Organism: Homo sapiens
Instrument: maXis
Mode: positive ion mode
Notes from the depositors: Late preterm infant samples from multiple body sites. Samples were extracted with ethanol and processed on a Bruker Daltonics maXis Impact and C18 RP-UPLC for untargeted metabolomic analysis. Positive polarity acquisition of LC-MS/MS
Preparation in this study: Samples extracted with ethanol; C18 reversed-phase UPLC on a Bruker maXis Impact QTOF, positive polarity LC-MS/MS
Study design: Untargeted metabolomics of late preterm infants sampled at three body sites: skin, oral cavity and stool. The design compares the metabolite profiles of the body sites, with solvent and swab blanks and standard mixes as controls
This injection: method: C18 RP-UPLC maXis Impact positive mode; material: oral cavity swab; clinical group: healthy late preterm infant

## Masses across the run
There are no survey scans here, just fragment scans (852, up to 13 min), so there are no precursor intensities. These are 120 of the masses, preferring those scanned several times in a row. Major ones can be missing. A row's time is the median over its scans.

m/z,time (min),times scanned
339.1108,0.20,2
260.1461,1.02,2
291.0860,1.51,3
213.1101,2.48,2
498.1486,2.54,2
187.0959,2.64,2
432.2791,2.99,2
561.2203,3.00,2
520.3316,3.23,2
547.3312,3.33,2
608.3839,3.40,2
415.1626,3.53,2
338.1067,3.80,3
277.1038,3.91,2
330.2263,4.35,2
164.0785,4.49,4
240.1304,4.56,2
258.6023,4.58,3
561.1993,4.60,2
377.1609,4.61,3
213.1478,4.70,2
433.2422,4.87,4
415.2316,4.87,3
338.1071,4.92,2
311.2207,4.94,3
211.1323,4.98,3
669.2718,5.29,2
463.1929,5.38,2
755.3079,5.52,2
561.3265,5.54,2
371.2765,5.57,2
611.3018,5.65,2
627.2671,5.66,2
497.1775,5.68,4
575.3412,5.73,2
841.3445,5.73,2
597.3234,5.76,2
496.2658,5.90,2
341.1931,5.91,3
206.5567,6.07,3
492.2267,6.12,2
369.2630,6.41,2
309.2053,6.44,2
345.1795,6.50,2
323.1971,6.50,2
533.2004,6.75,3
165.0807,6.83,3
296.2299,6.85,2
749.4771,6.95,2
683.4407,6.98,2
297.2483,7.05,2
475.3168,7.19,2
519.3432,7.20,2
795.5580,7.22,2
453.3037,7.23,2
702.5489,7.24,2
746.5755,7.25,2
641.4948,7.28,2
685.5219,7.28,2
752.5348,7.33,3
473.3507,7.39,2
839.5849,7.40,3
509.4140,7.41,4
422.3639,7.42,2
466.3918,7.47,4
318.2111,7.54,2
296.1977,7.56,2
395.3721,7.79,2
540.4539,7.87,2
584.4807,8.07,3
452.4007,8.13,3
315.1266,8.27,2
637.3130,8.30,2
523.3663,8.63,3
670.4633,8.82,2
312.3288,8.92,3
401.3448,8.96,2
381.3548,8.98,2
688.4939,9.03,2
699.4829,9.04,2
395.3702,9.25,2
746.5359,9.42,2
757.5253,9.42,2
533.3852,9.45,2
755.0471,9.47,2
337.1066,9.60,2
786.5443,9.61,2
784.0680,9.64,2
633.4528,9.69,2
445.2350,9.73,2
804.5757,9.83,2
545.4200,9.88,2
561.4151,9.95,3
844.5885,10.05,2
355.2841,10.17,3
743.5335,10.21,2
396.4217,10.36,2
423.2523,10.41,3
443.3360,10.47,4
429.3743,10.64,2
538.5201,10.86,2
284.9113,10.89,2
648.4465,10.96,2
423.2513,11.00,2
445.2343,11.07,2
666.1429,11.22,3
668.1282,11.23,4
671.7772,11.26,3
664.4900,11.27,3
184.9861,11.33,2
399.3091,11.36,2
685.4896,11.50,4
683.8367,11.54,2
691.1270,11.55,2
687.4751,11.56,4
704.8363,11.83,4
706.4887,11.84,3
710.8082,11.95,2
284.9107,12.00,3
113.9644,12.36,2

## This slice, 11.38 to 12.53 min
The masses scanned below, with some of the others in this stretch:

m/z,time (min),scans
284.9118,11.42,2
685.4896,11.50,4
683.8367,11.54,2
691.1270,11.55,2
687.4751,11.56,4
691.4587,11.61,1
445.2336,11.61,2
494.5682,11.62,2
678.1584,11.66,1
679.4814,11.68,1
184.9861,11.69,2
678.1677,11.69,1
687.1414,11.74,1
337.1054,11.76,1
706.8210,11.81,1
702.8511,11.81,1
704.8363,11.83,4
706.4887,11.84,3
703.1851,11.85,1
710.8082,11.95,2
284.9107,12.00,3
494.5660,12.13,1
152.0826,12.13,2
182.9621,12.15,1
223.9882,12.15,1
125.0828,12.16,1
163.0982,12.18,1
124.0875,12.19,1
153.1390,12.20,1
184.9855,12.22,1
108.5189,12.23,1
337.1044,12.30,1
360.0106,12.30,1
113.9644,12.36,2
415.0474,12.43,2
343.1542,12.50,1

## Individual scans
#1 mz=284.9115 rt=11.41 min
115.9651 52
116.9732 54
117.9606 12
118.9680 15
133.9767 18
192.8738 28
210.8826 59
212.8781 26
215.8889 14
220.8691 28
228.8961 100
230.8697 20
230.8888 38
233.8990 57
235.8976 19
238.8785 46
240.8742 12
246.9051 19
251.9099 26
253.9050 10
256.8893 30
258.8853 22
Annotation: Reads as inorganic or metal-containing ion.

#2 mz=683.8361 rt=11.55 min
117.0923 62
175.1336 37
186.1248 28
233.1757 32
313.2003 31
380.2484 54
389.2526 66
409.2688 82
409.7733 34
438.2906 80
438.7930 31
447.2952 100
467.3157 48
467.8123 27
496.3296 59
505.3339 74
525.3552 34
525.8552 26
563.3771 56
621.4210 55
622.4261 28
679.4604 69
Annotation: Fragments with one fitting formula: 117.0923 C6H13O2+.

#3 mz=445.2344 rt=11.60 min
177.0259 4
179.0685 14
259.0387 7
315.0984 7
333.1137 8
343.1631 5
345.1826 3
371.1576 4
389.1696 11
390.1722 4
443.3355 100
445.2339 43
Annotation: Ion formula probably C20H39NaO7P+. Some main peaks are unassigned, so the spectrum may be mixed.

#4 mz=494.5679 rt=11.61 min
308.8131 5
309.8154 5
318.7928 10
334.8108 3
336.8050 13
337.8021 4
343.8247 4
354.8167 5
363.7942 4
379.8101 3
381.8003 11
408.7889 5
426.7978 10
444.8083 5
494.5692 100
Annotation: Reads as inorganic or metal-containing ion.

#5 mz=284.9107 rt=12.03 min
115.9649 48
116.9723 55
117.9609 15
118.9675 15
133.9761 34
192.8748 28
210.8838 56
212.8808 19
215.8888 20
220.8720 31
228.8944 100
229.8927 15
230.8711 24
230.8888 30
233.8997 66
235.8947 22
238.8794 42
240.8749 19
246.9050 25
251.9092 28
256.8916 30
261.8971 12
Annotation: Reads as inorganic or metal-containing ion.

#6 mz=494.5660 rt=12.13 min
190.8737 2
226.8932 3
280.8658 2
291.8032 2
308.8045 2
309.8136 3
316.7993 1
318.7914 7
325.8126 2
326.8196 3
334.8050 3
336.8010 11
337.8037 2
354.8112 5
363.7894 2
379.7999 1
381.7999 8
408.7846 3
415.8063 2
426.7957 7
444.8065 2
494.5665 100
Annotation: Reads as inorganic or metal-containing ion.

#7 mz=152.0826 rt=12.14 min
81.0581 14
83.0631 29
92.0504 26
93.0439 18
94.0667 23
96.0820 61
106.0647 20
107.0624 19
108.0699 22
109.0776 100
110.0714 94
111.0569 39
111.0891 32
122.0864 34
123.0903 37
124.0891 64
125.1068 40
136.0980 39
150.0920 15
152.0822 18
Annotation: The ion is C7H10N3O+. A better scan would help confirm this. Some main peaks are unassigned, so the spectrum may be mixed.

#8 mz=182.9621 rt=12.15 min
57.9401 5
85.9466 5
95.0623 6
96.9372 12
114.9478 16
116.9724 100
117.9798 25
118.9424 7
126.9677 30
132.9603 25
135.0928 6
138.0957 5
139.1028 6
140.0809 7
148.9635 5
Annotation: Reads as inorganic or metal-containing ion.

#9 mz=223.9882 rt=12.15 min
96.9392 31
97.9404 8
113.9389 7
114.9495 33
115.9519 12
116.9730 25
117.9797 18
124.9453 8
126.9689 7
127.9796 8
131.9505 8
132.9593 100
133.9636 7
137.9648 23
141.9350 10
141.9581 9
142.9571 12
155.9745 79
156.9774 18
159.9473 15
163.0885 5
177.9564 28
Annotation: Reads as inorganic or metal-containing ion.

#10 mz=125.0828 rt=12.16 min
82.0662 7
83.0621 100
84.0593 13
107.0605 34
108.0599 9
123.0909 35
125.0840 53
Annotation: Ion formula probably C5H9N4+. May be an in-source fragment.

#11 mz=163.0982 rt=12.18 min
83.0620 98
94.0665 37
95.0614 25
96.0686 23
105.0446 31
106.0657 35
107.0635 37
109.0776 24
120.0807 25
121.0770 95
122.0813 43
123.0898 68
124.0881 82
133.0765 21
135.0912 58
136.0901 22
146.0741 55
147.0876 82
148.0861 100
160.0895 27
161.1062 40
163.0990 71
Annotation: C8H11N4+; most likely C8H10N4 as [M+H]+. No structure assigned.

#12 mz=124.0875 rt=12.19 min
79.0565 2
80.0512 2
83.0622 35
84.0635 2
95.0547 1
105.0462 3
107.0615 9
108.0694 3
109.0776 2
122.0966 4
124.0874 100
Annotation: Ion formula probably C6H10N3+. A better scan would help confirm this.

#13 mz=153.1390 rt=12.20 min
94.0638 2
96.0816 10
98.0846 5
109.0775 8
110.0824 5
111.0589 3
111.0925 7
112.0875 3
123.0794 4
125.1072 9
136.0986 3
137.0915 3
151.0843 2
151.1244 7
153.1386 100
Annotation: The ion is C9H17N2+. A better scan would help confirm this.

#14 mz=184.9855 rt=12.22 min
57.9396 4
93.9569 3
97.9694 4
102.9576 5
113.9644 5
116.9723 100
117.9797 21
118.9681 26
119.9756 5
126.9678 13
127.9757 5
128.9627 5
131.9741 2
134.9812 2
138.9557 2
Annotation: Reads as inorganic or metal-containing ion.

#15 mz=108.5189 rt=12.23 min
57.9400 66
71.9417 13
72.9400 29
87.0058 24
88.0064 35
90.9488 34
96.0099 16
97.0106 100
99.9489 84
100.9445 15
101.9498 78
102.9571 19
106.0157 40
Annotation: Reads as inorganic or metal-containing ion. A better scan would help confirm this.

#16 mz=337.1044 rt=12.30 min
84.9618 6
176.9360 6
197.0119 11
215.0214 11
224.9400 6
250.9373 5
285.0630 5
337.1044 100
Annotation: Ion formula probably C18H18NaO5+. A better scan would help confirm this.

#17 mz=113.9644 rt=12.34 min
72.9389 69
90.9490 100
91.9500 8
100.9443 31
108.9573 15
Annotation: Reads as inorganic or metal-containing ion.

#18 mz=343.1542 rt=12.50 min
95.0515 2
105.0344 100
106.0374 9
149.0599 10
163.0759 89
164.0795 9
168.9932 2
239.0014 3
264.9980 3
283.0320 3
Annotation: [M+H]+ of C20H22O5; best candidate, uncertain: Di(propylene glycol) dibenzoate, CC(COCC(C)OC(=O)c1ccccc1)OC(=O)c1ccccc1. Likely class: Benzene and substituted derivatives.
Peak assignments:
  105.0344: C7H5O+
  149.0599: C9H9O2+
  163.0759: C10H11O2+
Possible structures for C20H22O5 [M+H]+ (probability):
  0.60 Di(propylene glycol) dibenzoate, CC(COCC(C)OC(=O)c1ccccc1)OC(=O)c1ccccc1
  0.11 2-(2-benzoyloxypropoxy)propyl benzoate, CC(COC(=O)c1ccccc1)OCC(C)OC(=O)c1ccccc1
  0.10 3-(3-benzoyloxypropoxy)propyl benzoate, O=C(OCCCOCCCOC(=O)c1ccccc1)c1ccccc1
  0.09 2-(1-benzoyloxypropan-2-yloxy)propyl benzoate, CC(COC(=O)c1ccccc1)OC(C)COC(=O)c1ccccc1
  0.10 not listed

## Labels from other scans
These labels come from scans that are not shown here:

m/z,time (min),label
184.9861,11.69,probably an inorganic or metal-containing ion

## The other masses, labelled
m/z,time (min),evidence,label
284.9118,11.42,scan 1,probably an inorganic or metal-containing ion
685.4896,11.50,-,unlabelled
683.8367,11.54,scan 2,unlabelled
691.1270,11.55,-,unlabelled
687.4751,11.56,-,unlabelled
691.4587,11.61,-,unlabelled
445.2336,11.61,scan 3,tentatively C20H39NaO7P+ (the spectrum may be mixed)
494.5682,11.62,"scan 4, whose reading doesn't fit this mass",unlabelled
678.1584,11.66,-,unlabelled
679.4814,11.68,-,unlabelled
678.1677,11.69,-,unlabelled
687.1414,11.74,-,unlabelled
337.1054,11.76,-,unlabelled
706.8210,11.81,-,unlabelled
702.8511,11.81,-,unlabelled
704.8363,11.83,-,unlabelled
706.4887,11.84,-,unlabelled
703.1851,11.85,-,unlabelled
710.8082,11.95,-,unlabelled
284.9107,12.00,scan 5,probably an inorganic or metal-containing ion
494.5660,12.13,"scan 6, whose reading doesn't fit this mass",unlabelled
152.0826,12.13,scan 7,probably C7H10N3O+ (the spectrum may be mixed)
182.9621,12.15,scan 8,probably an inorganic or metal-containing ion
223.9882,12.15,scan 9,probably an inorganic or metal-containing ion
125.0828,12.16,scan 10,tentatively C5H9N4+
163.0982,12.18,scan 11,probably C8H10N4 [M+H]+
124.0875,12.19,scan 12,tentatively C6H10N3+
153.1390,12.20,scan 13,probably C9H17N2+
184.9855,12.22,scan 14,probably an inorganic or metal-containing ion
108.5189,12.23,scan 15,probably an inorganic or metal-containing ion
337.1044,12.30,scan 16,tentatively C18H18NaO5+
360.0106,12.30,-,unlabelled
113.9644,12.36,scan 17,probably an inorganic or metal-containing ion
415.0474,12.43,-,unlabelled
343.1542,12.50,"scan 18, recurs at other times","tentatively Di(propylene glycol) dibenzoate, C20H22O5 [M+H]+, usually a lab contaminant (perhaps background, or a peak's tail)"